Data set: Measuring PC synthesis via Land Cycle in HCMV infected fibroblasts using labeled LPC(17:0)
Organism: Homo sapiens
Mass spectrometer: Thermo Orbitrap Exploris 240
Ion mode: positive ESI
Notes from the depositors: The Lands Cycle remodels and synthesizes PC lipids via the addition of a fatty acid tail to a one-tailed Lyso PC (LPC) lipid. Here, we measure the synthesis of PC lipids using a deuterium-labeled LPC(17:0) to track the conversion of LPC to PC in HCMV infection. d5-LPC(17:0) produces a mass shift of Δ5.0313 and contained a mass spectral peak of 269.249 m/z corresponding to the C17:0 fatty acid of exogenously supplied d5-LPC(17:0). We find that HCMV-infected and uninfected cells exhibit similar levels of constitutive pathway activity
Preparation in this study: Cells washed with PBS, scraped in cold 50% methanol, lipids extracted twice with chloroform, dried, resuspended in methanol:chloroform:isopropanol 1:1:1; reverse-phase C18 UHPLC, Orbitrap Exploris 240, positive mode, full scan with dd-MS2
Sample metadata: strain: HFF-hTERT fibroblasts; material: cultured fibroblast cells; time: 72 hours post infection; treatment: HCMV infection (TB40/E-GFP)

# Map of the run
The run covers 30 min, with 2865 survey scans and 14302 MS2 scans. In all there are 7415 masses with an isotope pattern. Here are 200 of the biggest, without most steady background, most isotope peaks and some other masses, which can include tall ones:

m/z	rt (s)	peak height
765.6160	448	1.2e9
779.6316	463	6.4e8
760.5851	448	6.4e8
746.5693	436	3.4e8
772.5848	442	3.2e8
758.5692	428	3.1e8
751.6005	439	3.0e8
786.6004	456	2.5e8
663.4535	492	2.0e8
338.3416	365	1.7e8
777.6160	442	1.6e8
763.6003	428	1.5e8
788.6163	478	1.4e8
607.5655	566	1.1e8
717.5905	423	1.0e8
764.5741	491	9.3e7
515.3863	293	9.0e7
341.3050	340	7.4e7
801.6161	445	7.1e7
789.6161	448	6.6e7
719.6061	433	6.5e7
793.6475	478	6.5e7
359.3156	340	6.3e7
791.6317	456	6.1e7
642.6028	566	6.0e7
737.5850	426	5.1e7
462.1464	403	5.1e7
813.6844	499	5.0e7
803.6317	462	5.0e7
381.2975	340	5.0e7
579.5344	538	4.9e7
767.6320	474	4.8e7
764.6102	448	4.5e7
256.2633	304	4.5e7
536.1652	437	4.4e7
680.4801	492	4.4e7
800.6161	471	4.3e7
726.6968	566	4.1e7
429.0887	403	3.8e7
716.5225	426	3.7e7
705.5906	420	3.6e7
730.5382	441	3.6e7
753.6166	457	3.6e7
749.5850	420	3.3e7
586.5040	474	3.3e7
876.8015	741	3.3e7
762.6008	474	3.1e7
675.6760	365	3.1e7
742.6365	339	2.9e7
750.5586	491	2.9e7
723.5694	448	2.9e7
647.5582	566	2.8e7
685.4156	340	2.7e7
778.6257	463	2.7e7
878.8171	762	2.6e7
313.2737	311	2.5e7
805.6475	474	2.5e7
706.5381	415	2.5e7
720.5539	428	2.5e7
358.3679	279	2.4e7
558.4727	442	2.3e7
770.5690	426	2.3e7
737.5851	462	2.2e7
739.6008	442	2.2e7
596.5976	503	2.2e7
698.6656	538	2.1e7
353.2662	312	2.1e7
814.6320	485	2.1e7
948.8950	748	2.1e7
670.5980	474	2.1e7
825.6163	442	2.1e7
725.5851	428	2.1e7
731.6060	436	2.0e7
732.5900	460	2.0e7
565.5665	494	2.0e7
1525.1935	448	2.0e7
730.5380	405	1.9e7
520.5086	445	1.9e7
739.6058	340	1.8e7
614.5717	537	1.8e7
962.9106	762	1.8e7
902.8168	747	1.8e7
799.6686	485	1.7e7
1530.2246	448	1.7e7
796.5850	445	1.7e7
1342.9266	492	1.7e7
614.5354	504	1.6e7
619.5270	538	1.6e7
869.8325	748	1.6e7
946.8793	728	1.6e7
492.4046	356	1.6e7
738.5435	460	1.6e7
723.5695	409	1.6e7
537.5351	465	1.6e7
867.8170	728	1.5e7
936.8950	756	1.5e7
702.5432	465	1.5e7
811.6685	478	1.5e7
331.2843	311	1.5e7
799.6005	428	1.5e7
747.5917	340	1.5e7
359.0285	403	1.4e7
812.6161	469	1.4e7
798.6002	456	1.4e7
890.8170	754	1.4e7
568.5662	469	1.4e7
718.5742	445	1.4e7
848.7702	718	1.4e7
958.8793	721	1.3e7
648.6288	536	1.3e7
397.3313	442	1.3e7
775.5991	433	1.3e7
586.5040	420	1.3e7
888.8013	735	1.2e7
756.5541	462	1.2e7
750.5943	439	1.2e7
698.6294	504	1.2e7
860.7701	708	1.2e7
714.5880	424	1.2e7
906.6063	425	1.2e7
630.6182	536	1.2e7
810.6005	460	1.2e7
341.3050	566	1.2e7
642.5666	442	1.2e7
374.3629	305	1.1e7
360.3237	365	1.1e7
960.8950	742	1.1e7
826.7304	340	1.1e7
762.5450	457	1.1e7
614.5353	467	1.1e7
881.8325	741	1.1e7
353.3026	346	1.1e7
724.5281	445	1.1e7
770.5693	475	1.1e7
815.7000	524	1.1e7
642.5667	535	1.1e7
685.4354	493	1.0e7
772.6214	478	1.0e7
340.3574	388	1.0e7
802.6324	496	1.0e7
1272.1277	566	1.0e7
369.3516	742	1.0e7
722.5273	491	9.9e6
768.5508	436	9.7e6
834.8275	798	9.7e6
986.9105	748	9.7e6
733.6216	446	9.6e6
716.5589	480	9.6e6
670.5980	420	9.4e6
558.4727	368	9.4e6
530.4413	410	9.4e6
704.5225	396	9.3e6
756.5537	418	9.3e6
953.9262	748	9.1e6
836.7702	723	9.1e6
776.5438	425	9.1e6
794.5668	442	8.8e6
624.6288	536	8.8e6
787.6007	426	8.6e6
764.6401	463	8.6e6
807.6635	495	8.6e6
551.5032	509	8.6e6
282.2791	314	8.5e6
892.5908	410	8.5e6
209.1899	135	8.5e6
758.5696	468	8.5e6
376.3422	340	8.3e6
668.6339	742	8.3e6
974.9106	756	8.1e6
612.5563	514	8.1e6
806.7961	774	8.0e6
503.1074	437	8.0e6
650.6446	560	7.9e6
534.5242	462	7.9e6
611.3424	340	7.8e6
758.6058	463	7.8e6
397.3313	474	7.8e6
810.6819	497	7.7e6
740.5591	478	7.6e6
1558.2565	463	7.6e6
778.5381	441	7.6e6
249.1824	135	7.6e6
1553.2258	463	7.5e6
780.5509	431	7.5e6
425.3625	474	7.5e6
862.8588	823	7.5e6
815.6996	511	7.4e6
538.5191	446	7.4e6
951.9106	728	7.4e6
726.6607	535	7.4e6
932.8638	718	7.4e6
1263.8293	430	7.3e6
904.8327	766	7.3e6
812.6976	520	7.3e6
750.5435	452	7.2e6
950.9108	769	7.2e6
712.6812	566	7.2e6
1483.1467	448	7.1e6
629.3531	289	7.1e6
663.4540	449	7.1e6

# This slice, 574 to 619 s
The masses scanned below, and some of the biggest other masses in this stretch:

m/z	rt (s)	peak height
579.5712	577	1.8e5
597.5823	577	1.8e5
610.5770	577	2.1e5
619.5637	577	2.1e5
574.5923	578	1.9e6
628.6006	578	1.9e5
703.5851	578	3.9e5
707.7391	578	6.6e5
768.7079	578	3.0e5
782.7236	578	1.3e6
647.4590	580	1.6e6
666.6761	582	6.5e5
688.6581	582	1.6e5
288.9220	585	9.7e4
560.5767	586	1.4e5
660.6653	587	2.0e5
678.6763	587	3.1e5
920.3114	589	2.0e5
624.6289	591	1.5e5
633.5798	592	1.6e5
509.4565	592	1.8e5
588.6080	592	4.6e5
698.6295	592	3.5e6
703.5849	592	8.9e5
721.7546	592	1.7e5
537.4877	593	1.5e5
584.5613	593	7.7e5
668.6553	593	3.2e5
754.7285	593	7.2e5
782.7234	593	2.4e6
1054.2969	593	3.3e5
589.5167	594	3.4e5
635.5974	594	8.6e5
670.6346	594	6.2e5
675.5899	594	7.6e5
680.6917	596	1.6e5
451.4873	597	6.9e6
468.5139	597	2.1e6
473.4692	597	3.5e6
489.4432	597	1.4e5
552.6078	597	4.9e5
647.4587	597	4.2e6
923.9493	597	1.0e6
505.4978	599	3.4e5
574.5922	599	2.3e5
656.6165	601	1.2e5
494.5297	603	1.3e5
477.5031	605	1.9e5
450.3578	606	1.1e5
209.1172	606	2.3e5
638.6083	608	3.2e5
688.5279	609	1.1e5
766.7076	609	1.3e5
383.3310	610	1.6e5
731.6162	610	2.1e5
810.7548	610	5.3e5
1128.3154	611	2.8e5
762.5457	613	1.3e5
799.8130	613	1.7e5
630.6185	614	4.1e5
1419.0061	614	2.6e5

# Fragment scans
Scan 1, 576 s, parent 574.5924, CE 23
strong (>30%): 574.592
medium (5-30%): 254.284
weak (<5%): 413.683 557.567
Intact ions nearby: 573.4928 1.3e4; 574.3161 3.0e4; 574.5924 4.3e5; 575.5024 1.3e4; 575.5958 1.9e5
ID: Best ion formula, uncertain: C39H76NO+.
Fragment ions:
  254.284: C17H36N+
  574.592: C39H76NO+ precursor

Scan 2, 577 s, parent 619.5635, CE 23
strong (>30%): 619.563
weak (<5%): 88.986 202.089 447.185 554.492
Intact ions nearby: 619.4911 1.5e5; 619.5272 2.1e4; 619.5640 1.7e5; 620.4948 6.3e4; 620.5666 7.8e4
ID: Best ion formula, uncertain: C38H76NaO4+. Another ion of the same compound would help confirm this. The spectrum may be mixed.

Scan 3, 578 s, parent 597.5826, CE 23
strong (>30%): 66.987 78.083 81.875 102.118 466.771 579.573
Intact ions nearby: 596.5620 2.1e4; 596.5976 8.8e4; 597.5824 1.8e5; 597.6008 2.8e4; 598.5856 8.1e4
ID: Likely inorganic or metal-containing ion.

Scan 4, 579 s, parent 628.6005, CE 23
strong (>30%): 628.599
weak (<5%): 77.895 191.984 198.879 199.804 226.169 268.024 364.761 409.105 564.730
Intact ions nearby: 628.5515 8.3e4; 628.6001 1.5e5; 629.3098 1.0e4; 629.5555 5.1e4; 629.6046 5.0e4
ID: Likely inorganic or metal-containing ion.

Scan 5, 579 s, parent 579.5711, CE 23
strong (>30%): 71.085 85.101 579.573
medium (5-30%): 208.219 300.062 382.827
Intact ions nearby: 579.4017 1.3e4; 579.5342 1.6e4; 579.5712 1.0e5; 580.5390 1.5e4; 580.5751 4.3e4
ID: Best ion formula, uncertain: C38H75O3+.
Fragment ions:
  71.085: C5H11+
  85.101: C6H13+
  579.573: C38H75O3+ precursor

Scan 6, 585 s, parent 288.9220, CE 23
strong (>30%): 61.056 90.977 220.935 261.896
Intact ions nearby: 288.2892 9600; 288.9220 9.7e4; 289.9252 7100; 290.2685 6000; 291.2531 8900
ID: Likely inorganic or metal-containing ion.

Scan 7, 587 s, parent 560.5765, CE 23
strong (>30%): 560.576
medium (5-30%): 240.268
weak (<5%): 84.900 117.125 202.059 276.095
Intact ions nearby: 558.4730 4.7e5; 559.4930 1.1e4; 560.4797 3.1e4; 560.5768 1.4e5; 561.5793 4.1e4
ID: Candidate ion formulas, none certain: C38H74NO+ 0.49. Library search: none.

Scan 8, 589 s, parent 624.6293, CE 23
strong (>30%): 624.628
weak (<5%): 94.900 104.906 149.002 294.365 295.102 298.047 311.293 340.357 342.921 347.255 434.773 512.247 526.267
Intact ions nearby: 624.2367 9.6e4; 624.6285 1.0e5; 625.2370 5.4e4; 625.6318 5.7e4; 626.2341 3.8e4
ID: Best ion formula, uncertain: C40H82NO3+. The spectrum may be mixed.

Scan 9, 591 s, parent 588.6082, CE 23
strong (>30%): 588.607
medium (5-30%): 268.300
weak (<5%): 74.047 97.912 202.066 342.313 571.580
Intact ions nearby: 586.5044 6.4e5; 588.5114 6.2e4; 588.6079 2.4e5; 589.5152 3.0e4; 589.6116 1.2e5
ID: Best ion formula, uncertain: C40H78NO+.
Fragment ions:
  268.300: C18H38N+
  571.580: C40H75O+ loss of NH3
  588.607: C40H78NO+ precursor
Structure candidates for C40H77NO [M+H]+, most likely first:
  N-[(Z)-octadec-9-enyl]docos-13-enamide, CCCCCCCCC=CCCCCCCCCCCCC(=O)NCCCCCCCCC=CCCCCCCCC: 0.46
  not listed: 0.54

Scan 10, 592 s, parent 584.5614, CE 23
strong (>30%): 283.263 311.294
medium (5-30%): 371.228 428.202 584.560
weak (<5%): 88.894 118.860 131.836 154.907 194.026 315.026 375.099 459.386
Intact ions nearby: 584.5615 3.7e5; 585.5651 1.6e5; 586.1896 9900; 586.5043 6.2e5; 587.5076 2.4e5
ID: Candidate ion formulas, none certain: C36H74NO4+ 0.82. Top candidate: [M+NH4]+ of C36H70O4. If C36H74NO4+: fragment formulas: 311.294 C20H39O2+, 283.263 C18H35O2+. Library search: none.

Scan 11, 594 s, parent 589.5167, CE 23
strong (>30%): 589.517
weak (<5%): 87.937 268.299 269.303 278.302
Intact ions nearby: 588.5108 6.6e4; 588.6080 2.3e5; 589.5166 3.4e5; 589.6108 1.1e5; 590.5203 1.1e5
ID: Ion formula C36H70NaO4+; adduct and structure open. Another ion of the same compound would help confirm this.

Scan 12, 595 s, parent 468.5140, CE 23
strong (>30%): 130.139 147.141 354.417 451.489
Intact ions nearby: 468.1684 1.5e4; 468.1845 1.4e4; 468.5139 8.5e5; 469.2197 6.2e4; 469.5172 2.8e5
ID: Ion formula C31H66NO+; adduct and structure open.

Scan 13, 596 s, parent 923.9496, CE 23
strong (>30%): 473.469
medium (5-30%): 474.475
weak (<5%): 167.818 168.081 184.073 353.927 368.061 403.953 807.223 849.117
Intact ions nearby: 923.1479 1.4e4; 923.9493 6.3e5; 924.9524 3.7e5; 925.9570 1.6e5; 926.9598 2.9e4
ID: Elutes with scan 12, and the two masses fit one molecule, C31H62O, as [M+NH4]+ there and [2M+Na]+ here. So this ion is probably C62H124NaO2+.
Fragment ions:
  473.469: C31H62NaO+

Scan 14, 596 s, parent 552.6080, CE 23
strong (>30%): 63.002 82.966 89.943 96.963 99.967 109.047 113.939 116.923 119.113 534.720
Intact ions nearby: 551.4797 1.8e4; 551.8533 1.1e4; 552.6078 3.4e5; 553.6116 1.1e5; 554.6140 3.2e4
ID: Likely inorganic or metal-containing ion.

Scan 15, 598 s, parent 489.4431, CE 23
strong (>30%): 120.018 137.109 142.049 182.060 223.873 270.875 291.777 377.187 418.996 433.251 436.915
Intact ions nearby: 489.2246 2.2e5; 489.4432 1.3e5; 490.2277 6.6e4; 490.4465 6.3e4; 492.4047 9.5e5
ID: Appears at about the same time as scan 13, and together they fit one molecule, C31H62O, as [2M+Na]+ there and [M+K]+ here. That would make the ion C31H62KO+.

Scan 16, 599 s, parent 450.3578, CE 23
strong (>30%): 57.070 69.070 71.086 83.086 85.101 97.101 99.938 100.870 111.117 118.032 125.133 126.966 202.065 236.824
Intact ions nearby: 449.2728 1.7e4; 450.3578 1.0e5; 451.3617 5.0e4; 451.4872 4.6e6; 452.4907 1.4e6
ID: Best ion formula, uncertain: C27H48NO4+.
Fragment ions:
  57.070: C4H9+
  69.070: C5H9+
  71.086: C5H11+
  83.086: C6H11+
  85.101: C6H13+
  97.101: C7H13+
  111.117: C8H15+
  125.133: C9H17+

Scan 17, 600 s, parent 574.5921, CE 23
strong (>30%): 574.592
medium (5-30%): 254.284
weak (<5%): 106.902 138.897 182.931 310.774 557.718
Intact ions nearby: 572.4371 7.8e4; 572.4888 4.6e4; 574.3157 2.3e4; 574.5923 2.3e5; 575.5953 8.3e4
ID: Likely inorganic or metal-containing ion.

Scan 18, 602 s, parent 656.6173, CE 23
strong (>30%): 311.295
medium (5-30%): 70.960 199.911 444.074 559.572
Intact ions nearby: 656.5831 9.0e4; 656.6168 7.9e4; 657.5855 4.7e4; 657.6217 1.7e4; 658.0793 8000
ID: Candidate ion formulas, none certain: C40H82NO5+ 0.22. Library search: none. The spectrum may be mixed.

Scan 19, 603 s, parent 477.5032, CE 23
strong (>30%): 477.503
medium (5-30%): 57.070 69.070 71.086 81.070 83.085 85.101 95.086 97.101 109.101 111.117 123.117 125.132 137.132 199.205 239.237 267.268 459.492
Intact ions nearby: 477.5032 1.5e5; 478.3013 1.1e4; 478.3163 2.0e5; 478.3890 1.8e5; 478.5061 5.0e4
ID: Best ion formula, uncertain: C33H65O+.
Fragment ions:
  57.070: C4H9+
  69.070: C5H9+
  71.086: C5H11+
  81.070: C6H9+
  83.085: C6H11+
  85.101: C6H13+
  95.086: C7H11+
  97.101: C7H13+
  109.101: C8H13+
  111.117: C8H15+
  123.117: C9H15+
  125.132: C9H17+
  137.132: C10H17+
  199.205: C13H27O+
  239.237: C16H31O+
  267.268: C18H35O+
  459.492: C33H63+ loss of H2O
  477.503: C33H65O+ precursor

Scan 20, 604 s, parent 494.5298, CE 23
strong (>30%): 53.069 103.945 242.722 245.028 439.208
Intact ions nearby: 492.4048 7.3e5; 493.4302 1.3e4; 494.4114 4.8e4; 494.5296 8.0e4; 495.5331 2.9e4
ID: Best ion formula, uncertain: C33H68NO+. Another ion of the same compound would help confirm this. Much of the strong signal is not assigned to this ion.

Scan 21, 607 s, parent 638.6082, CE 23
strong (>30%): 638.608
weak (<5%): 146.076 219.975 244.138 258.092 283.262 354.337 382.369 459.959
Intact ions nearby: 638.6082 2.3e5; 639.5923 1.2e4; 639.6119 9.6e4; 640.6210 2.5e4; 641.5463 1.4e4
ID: Ion formula C40H80NO4+; adduct and structure open.
Fragment ions:
  283.262: C18H35O2+
  354.337: C22H44NO2+
  382.369: C24H48NO2+
  638.608: C40H80NO4+ precursor
Structure candidates for C40H79NO4 [M+H]+, most likely first:
  [2-(dimethylamino)-1-octadecanoyloxyethyl] octadecanoate, CCCCCCCCCCCCCCCCCC(=O)OC(CN(C)C)OC(=O)CCCCCCCCCCCCCCCCC: 0.09
  [1-(dimethylamino)-1-octadecanoyloxyethyl] octadecanoate, CCCCCCCCCCCCCCCCCC(=O)OC(C)(OC(=O)CCCCCCCCCCCCCCCCC)N(C)C: 0.03
  not listed: 0.88

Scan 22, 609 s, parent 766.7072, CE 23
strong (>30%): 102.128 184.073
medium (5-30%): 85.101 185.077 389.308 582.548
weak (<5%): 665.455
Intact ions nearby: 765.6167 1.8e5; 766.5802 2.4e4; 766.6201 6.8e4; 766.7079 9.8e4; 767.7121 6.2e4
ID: Formula: undetermined. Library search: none.

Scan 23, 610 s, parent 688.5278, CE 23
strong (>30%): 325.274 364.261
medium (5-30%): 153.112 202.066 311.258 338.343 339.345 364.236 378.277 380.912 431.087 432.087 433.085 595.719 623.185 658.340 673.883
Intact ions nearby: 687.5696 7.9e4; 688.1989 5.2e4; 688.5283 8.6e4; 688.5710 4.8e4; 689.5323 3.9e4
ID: Best ion formula, uncertain: C38H75NO7P+. The spectrum may be mixed.
Fragment ions:
  311.258: C19H35O3+
  325.274: C20H37O3+
  364.261: C18H39NO4P+
  378.277: C19H41NO4P+

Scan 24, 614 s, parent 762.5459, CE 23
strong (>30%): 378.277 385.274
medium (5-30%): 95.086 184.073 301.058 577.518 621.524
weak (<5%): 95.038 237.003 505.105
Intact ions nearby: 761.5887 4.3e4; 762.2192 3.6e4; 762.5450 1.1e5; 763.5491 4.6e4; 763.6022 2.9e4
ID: Ion formula C44H77NO7P+; adduct and structure open. Class: Glycerophospholipids.
Fragment ions:
  95.086: C7H11+
  184.073: C5H15NO4P+
  378.277: C19H41NO4P+
  385.274: C25H37O3+
  577.518: C37H69O4+ loss of C7H8NO3P
  621.524: C42H69O3+ loss of C2H8NO4P

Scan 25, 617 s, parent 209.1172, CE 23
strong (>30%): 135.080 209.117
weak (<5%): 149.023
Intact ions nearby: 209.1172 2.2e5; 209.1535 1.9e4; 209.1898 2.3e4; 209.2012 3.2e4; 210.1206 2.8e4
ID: Ion formula C12H17O3+; adduct and structure open.
Fragment ions:
  135.080: C9H11O+ loss of C3H6O2
  209.117: C12H17O3+ precursor

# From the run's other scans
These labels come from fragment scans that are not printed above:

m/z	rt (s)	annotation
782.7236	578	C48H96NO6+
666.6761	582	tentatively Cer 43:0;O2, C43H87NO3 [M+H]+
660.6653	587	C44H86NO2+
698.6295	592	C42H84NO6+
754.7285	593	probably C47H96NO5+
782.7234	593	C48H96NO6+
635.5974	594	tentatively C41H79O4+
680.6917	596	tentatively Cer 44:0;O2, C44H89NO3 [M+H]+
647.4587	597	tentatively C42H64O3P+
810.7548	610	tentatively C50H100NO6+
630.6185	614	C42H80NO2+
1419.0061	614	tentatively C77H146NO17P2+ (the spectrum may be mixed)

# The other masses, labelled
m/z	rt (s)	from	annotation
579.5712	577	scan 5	tentatively C38H75O3+
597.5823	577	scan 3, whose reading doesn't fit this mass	unlabelled
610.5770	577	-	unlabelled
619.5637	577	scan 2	tentatively C38H76NaO4+ (the spectrum may be mixed)
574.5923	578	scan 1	tentatively C39H76NO+
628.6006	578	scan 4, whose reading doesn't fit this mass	unlabelled
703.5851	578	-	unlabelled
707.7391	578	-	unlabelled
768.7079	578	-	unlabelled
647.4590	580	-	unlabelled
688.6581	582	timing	probably [M+Na]+ of the molecule that gives 666.6761 (tentatively Cer 43:0;O2)
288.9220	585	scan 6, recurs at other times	probably an inorganic or metal-containing ion (perhaps background, or a peak's tail)
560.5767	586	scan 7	unlabelled
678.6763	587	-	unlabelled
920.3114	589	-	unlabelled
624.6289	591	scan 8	tentatively C40H82NO3+ (the spectrum may be mixed)
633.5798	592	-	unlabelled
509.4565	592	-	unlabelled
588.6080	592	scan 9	tentatively C40H78NO+
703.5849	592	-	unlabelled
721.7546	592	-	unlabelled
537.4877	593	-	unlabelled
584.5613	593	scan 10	unlabelled
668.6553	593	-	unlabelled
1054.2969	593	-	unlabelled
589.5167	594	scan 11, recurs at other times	probably C36H70NaO4+ (perhaps background, or a peak's tail)
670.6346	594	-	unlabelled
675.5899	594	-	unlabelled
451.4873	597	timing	probably [M+H]+ of the molecule that gives 923.9493 (C31H62O)
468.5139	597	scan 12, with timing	probably [M+NH4]+ of the molecule that gives 923.9493 (C31H62O)
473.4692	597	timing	probably [M+Na]+ of the molecule that gives 923.9493 (C31H62O)
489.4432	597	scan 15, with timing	probably [M+K]+ of the molecule that gives 923.9493 (C31H62O)
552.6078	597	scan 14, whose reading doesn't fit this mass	unlabelled
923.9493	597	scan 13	probably C31H62O [2M+Na]+
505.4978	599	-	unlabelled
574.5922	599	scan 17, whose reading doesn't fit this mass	unlabelled
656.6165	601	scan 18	unlabelled
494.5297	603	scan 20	tentatively C33H68NO+ (the spectrum may be mixed)
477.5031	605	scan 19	tentatively C33H65O+
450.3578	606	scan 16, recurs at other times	tentatively C27H48NO4+ (perhaps background, or a peak's tail)
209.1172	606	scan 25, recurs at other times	C12H17O3+ (perhaps background, or a peak's tail)
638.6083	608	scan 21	C40H80NO4+
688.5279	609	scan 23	tentatively C38H75NO7P+ (the spectrum may be mixed)
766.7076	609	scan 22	unlabelled
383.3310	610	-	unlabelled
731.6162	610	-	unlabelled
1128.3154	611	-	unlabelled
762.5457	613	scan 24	C44H77NO7P+
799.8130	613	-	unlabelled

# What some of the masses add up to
- At 582 s, 2 masses probably come from one molecule, tentatively Cer 43:0;O2 (C43H87NO3): 666.6761 [M+H]+ and 688.6581 [M+Na]+.
- At 597 s, 5 masses probably come from one molecule, C31H62O: 923.9493 [2M+Na]+, 451.4873 [M+H]+, 473.4692 [M+Na]+, 468.5139 [M+NH4]+ and 489.4432 [M+K]+.